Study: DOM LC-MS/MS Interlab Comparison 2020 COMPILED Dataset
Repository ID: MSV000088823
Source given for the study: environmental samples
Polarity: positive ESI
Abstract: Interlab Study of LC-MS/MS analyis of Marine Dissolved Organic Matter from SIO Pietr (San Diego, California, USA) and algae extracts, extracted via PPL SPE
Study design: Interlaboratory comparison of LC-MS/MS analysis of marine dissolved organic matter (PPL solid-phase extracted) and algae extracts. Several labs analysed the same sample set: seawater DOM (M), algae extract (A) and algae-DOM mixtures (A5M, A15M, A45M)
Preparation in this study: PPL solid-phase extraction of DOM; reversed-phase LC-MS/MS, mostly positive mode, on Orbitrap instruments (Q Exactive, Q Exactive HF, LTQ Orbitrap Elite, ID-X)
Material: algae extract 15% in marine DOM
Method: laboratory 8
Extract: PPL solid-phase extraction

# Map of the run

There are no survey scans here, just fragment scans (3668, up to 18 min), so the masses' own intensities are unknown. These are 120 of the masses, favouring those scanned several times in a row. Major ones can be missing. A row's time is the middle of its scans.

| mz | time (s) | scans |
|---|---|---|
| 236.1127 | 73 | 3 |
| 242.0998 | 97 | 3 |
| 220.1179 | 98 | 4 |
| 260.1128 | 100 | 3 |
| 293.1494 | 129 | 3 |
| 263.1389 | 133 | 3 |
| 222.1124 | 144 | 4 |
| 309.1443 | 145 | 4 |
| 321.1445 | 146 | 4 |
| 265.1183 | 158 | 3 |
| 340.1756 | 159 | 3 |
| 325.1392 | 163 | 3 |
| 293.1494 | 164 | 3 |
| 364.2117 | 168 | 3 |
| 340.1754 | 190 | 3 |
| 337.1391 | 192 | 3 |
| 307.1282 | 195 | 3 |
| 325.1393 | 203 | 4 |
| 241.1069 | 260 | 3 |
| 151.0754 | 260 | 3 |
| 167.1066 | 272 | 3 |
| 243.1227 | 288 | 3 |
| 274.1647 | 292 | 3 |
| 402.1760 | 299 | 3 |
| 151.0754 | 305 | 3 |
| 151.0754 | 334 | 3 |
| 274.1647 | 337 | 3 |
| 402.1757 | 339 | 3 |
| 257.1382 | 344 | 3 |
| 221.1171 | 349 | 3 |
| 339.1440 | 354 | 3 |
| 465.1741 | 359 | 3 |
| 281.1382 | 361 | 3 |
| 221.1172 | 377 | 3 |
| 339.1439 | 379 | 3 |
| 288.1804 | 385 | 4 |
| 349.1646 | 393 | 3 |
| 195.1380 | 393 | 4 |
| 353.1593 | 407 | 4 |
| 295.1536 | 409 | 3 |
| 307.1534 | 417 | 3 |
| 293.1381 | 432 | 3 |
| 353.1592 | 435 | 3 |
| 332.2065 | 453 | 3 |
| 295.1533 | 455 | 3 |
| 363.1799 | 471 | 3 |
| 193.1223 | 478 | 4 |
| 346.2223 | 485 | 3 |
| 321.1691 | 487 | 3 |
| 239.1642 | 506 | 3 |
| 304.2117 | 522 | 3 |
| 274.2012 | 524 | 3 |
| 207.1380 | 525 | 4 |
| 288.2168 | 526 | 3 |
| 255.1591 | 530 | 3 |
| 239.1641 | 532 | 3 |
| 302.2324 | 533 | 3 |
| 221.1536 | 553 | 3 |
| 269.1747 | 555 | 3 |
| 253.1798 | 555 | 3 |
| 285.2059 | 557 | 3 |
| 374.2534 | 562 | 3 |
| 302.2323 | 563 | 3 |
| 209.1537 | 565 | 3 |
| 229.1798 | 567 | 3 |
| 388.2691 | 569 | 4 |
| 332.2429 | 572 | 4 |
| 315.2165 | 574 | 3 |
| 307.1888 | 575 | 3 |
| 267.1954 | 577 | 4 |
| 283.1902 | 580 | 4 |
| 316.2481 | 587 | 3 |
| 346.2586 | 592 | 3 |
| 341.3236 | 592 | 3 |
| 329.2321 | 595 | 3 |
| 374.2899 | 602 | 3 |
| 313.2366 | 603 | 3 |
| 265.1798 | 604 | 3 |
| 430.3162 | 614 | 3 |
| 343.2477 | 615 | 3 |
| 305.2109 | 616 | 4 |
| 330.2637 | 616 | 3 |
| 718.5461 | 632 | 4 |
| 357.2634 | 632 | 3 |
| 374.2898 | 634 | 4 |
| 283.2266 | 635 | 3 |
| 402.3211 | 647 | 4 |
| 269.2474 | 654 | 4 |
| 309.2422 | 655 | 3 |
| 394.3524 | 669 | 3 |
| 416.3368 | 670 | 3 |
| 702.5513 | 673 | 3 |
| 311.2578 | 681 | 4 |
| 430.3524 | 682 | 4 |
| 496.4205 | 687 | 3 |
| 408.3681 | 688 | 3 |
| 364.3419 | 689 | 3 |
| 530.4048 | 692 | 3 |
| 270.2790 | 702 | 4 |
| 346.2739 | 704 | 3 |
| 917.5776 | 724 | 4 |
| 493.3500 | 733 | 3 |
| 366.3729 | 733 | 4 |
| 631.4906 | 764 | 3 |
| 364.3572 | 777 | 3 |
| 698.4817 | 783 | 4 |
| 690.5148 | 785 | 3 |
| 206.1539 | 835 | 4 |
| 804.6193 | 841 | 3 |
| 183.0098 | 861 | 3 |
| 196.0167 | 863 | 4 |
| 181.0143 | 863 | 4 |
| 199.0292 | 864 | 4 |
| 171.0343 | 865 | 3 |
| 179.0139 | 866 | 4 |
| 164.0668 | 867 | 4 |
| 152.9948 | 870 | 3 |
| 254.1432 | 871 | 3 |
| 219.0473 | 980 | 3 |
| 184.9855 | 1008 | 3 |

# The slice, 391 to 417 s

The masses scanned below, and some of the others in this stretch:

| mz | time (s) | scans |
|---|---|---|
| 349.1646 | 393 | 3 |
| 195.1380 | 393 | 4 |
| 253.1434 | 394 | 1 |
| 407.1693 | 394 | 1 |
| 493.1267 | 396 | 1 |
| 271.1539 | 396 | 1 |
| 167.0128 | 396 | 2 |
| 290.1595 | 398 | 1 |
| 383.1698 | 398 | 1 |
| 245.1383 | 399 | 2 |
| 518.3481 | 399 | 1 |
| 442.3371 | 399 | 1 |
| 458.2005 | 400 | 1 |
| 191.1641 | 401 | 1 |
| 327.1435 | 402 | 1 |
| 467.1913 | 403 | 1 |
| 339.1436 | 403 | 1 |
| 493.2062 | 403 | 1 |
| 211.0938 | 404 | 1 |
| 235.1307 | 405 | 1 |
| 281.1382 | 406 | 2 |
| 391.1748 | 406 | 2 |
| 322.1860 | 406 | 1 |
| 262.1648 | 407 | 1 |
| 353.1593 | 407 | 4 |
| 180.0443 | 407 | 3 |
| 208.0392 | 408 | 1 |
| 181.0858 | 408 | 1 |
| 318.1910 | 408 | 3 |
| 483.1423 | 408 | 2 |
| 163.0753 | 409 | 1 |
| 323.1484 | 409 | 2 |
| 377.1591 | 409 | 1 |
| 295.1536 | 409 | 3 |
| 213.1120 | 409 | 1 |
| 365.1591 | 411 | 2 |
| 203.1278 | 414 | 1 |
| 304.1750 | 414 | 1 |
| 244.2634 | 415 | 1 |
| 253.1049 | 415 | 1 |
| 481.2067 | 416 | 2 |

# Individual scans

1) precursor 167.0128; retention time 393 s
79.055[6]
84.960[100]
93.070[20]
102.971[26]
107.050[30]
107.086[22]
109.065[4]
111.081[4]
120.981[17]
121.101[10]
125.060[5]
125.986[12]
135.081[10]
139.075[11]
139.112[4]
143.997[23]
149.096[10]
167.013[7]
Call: Reads as calcium adduct ion (CaC5H7N2O2+). A better scan would help confirm this. Confidence 0.74.

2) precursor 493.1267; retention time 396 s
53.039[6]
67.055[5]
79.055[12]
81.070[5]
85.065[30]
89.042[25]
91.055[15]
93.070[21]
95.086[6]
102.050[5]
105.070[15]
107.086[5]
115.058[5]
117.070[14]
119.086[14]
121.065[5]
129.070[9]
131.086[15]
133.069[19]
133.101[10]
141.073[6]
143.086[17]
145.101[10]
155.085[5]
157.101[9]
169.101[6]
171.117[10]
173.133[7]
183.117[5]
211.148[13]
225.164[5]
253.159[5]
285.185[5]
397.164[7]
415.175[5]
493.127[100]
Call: Low-mass fragments fit 173.133 C13H17+, 171.117 C13H15+, 169.101 C13H13+, 157.101 C12H13+, 155.085 C12H11+, 145.101 C11H13+, 143.086 C11H11+, 133.101 C10H13+, 131.086 C10H11+, 129.070 C10H9+, 121.065 C8H9O+, 119.086 C9H11+, 117.070 C9H9+, 107.086 C8H11+, 105.070 C8H9+, 95.086 C7H11+, 93.070 C7H9+, 91.055 C7H7+, 85.065 C5H9O+, 81.070 C6H9+, 79.055 C6H7+, 67.055 C5H7+. Possible markers: 91.055 (benzyl or tropylium). Candidate ion formulas, none certain: C22H25N2O9S+ 0.27.

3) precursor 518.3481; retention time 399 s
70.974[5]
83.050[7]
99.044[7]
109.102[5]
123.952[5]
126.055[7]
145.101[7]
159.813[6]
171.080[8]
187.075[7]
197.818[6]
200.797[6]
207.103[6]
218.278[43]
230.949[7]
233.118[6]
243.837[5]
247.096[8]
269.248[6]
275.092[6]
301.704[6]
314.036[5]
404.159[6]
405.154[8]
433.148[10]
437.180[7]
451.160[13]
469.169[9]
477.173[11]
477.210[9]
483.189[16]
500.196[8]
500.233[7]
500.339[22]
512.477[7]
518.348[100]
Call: Losses from the precursor: H2O to 500.339. Low-mass fragments fit 145.101 C11H13+, 126.055 C6H8NO2+, 109.102 C8H13+, 99.044 C5H7O2+.

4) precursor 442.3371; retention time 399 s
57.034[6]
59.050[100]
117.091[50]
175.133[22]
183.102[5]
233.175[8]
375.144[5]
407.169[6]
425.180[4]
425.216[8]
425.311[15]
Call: [M+NH4]+ of C21H44O8, probably PPG (7), CC(O)COC(C)COC(C)COC(C)COC(C)COC(C)COC(C)CO. Confidence 0.83. Class: Organooxygen compounds.
Candidates for C21H44O8 [M+NH4]+, with the chance of each: PPG (7), CC(O)COC(C)COC(C)COC(C)COC(C)COC(C)COC(C)CO: 0.83 | CC(O)COCC(C)OCC(C)OCC(C)OCC(C)OCC(C)OCC(C)O: 0.03 | not listed: 0.14
Peak assignments: 57.034: C3H5O+ | 59.050: C3H7O+ | 117.091: C6H13O2+ | 175.133: C9H19O3+ | 183.102: C10H15O3+ | 233.175: C12H25O4+ | 425.311: C21H45O8+ (NH3 lost)

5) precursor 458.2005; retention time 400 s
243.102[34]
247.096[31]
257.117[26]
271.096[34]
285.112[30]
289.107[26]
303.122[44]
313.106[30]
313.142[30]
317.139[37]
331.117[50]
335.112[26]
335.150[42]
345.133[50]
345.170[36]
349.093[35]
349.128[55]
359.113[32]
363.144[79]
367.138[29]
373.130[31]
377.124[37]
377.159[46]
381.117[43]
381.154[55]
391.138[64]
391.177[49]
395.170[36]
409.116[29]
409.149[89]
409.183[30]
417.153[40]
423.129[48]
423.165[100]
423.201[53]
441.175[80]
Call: Ion C21H32NO10+, likely [M+NH4]+ of C21H28O10; structure open. Confidence 0.94.
Peak assignments: 243.102: C15H15O3+ | 247.096: C14H15O4+ | 317.139: C18H21O5+ | 331.117: C18H19O6+ | 335.150: C18H23O6+ | 345.133: C19H21O6+ | 345.170: C20H25O5+ | 349.128: C18H21O7+ | 359.113: C19H19O7+ | 363.144: C19H23O7+ | 373.130: C20H21O7+ | 377.124: C19H21O8+ | 381.154: C19H25O8+ (C2H7NO2 lost) | 395.170: C20H27O8+ (CH5NO2 lost) | 409.149: C20H25O9+ | 423.165: C21H27O9+ (H2O + NH3 lost) | 441.175: C21H29O10+ (NH3 lost)

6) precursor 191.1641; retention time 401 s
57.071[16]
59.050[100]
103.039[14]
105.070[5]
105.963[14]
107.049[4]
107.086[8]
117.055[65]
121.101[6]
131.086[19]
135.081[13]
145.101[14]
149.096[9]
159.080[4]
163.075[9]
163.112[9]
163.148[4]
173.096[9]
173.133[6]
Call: Ion C10H23O3+, likely [M+H]+ of C10H22O3; structure open.

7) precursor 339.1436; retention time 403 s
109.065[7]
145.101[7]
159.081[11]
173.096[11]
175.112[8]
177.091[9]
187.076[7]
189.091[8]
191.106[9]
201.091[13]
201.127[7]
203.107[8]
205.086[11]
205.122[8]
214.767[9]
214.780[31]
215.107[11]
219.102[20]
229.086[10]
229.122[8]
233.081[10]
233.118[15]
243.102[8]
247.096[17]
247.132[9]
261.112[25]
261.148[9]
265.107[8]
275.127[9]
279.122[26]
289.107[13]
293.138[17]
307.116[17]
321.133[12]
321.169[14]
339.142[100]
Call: Losses from the precursor: H2O to 321.133, C2H4O2 to 279.122, CH2O2 + H2O to 275.127, C6H12O6 to 159.081. Low-mass fragments fit 145.101 C11H13+, 109.065 C7H9O+.

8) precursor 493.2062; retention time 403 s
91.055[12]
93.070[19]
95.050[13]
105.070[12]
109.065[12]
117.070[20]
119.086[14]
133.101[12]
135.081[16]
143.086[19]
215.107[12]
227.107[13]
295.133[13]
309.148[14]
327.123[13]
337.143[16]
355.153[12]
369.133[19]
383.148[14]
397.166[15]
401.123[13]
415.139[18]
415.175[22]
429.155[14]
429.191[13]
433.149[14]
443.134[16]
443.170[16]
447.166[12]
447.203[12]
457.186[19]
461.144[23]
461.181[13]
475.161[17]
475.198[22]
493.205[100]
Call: Ion C25H33O10+, likely [M+H]+ of C25H32O10; structure open. Confidence 0.83.
Peak assignments: 91.055: C7H7+ | 93.070: C7H9+ | 95.050: C6H7O+ | 105.070: C8H9+ | 109.065: C7H9O+ | 117.070: C9H9+ | 119.086: C9H11+ | 133.101: C10H13+ | 135.081: C9H11O+ | 143.086: C11H11+ | 215.107: C14H15O2+ | 227.107: C15H15O2+ | 295.133: C19H19O3+ | 309.148: C20H21O3+ | 327.123: C19H19O5+ | 397.166: C23H25O6+ | 415.139: C22H23O8+ | 429.155: C23H25O8+ | 429.191: C24H29O7+ (CH2O2 + H2O lost) | 433.149: C22H25O9+ (C3H8O lost) | 443.170: C24H27O8+ | 447.166: C23H27O9+ (C2H6O lost) | 447.203: C24H31O8+ (CH2O2 lost) | 457.186: C25H29O8+ (2 H2O lost) | 461.181: C24H29O9+ (CH4O lost) | 475.198: C25H31O9+ (H2O lost) | 493.205: C25H33O10+ (precursor)

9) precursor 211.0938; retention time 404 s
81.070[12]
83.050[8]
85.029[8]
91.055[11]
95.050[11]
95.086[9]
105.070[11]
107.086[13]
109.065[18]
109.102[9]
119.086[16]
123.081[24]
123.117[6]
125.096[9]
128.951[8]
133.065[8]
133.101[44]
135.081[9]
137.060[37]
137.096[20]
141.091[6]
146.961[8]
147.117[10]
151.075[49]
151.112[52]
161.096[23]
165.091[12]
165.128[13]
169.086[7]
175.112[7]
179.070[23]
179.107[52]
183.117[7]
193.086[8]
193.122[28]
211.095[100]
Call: Ion C9H16NaO4+, likely [M+Na]+ of C9H16O4; structure open. Confidence 0.77.
Peak assignments: 81.070: C6H9+ | 83.050: C5H7O+ | 85.029: C4H5O2+ | 91.055: C7H7+ | 95.050: C6H7O+ | 95.086: C7H11+ | 105.070: C8H9+ | 107.086: C8H11+ | 109.065: C7H9O+ | 109.102: C8H13+ | 119.086: C9H11+ | 123.081: C8H11O+ | 125.096: C8H13O+ (CH3NaO3 lost) | 133.065: C9H9O+ | 135.081: C9H11O+ | 137.060: C8H9O2+ | 137.096: C9H13O+ | 141.091: C8H13O2+ (CH3NaO2 lost) | 151.075: C9H11O2+ | 169.086: C9H13O3+ | 211.095: C9H16NaO4+ (precursor)

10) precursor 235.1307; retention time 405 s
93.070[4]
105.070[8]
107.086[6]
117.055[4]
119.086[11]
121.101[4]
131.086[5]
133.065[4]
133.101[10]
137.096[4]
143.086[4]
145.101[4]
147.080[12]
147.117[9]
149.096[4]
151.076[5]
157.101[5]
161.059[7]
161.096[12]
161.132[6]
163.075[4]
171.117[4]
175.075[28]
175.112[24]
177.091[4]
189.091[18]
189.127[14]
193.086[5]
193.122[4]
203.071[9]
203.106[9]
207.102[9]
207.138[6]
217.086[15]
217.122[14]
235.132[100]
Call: Ion C12H20NaO3+, likely [M+Na]+ of C12H20O3; structure open. Confidence 0.86.
Peak assignments: 93.070: C7H9+ | 105.070: C8H9+ | 107.086: C8H11+ | 117.055: C5H9O3+ | 119.086: C9H11+ | 121.101: C9H13+ | 131.086: C10H11+ | 133.065: C9H9O+ | 133.101: C10H13+ | 137.096: C9H13O+ (C3H7NaO2 lost) | 143.086: C11H11+ | 145.101: C11H13+ | 147.080: C10H11O+ | 147.117: C11H15+ | 149.096: C10H13O+ | 151.076: C9H11O2+ | 157.101: C12H13+ | 161.096: C11H13O+ | 161.132: C12H17+ | 175.112: C12H15O+ | 193.122: C12H17O2+ | 235.132: C12H20NaO3+ (precursor)

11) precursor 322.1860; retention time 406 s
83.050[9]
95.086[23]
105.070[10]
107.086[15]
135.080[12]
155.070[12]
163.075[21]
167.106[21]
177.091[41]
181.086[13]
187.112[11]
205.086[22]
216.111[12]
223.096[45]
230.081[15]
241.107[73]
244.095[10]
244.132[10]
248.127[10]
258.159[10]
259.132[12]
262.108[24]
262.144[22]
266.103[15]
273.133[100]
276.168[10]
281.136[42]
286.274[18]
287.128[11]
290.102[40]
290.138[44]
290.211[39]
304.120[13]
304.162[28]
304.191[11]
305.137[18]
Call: Ion C14H28NO7+, likely [M+NH4]+ of C14H24O7; structure open. Confidence 0.97.
Peak assignments: 83.050: C5H7O+ | 95.086: C7H11+ | 105.070: C8H9+ | 107.086: C8H11+ | 135.080: C9H11O+ | 155.070: C8H11O3+ | 163.075: C10H11O2+ | 167.106: C10H15O2+ | 177.091: C11H13O2+ | 187.112: C13H15O+ | 205.086: C12H13O3+ | 223.096: C12H15O4+ | 241.107: C12H17O5+ | 244.095: C11H16O6+• | 273.133: C13H21O6+

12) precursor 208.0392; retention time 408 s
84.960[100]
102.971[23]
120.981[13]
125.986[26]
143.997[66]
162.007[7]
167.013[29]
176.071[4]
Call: Reads as calcium adduct ion (CaC7H10N3O2+). A better scan would help confirm this. Confidence 0.79.

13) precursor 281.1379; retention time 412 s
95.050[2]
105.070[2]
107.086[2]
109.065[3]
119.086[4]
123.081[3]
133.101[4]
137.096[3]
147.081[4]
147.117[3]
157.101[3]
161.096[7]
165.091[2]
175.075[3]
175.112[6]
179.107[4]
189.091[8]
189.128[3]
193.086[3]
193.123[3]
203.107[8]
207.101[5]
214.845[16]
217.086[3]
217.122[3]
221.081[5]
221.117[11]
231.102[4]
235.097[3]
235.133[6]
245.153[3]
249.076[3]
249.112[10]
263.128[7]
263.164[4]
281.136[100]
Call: Losses from the precursor: H2O to 263.128, CH4O to 249.112, CH2O2 to 235.133, C2H4O2 to 221.117. Low-mass fragments fit 161.096 C11H13O+, 157.101 C12H13+, 147.117 C11H15+, 137.096 C9H13O+, 133.101 C10H13+, 123.081 C8H11O+, 119.086 C9H11+, 109.065 C7H9O+, 107.086 C8H11+, 105.070 C8H9+, 95.050 C6H7O+.

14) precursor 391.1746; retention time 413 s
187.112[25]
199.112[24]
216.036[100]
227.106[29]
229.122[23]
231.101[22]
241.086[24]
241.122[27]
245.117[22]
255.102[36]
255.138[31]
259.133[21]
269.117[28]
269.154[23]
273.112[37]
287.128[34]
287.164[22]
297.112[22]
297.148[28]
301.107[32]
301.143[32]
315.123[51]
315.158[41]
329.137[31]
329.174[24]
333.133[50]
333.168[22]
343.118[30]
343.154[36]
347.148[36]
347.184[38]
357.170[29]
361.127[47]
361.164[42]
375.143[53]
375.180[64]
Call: Ion formula C21H27O7+; adduct and structure open. Confidence 0.98.
Peak assignments: 187.112: C13H15O+ | 199.112: C14H15O+ | 227.106: C15H15O2+ | 229.122: C15H17O2+ | 231.101: C14H15O3+ | 241.086: C15H13O3+ | 241.122: C16H17O2+ | 245.117: C15H17O3+ | 255.102: C16H15O3+ | 255.138: C17H19O2+ | 259.133: C16H19O3+ | 269.117: C17H17O3+ | 269.154: C18H21O2+ | 273.112: C16H17O4+ | 287.128: C17H19O4+ | 287.164: C18H23O3+ | 297.148: C19H21O3+ (C2H6O4 lost) | 301.107: C17H17O5+ (C4H10O2 lost) | 301.143: C18H21O4+ (C3H6O3 lost) | 315.123: C18H19O5+ (C3H8O2 lost) | 343.118: C19H19O6+ | 361.164: C20H25O6+ (CH2O lost)

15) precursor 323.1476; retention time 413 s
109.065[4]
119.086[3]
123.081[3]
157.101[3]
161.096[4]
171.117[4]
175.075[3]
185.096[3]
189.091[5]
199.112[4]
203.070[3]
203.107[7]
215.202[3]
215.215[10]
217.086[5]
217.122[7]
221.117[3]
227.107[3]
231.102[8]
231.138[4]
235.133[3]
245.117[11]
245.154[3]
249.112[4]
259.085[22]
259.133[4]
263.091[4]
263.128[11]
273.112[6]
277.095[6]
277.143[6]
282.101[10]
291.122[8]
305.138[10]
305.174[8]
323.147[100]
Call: Losses from the precursor: H2O to 305.138, CH4O to 291.122, CH2O2 to 277.143, C2H4O2 to 263.128. Low-mass fragments fit 171.117 C13H15+, 161.096 C11H13O+, 157.101 C12H13+, 123.081 C8H11O+, 119.086 C9H11+, 109.065 C7H9O+.

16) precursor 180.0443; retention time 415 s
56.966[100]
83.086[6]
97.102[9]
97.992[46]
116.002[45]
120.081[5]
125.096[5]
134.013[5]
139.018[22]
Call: Reads as calcium adduct ion (CaC6H10N3O+). Confidence 0.90.

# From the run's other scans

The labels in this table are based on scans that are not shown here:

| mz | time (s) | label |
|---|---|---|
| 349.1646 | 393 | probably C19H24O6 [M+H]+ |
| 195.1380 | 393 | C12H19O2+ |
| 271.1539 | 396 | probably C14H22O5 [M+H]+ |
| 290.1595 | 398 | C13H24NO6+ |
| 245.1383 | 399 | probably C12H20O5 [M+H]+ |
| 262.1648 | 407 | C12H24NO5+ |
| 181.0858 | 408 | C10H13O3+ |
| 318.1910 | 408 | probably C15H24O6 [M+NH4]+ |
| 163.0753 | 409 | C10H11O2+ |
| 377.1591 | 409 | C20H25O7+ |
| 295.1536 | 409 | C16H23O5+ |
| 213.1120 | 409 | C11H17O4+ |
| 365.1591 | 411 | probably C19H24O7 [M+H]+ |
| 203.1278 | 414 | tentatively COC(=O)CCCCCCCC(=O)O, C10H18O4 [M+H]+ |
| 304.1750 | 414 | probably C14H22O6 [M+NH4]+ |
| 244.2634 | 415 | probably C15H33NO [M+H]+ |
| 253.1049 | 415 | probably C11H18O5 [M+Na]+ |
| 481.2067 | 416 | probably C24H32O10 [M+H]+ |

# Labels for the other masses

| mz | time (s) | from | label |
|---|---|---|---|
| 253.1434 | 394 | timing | probably [M+H-H2O]+ of the molecule that gives 271.1539 (C14H22O5) |
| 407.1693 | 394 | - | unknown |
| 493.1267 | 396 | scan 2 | unknown |
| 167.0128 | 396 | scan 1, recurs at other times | probably a calcium adduct ion (perhaps background, or a peak's tail) |
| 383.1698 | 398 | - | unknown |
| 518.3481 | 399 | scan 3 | unknown |
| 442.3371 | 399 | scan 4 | likely PPG (7), C21H44O8 [M+NH4]+, usually a lab contaminant |
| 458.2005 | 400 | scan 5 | probably C21H28O10 [M+NH4]+ |
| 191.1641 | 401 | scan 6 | probably C10H22O3 [M+H]+ |
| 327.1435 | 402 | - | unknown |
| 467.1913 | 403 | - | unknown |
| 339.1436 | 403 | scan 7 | unknown |
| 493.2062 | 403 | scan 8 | probably C25H32O10 [M+H]+ |
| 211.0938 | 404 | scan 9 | probably C9H16O4 [M+Na]+ |
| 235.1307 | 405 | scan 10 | probably C12H20O3 [M+Na]+ |
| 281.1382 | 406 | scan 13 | unknown |
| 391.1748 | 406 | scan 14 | C21H27O7+ |
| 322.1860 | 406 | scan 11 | probably C14H24O7 [M+NH4]+ |
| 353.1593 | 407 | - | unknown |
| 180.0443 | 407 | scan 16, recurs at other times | probably a calcium adduct ion (perhaps background, or a peak's tail) |
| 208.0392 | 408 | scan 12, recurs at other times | probably a calcium adduct ion (perhaps background, or a peak's tail) |
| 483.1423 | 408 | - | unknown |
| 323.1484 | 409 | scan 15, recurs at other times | unknown (perhaps background, or a peak's tail) |

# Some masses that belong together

- At 396 s, 2 masses probably come from one molecule, C14H22O5: 271.1539 [M+H]+ and 253.1434 [M+H-H2O]+.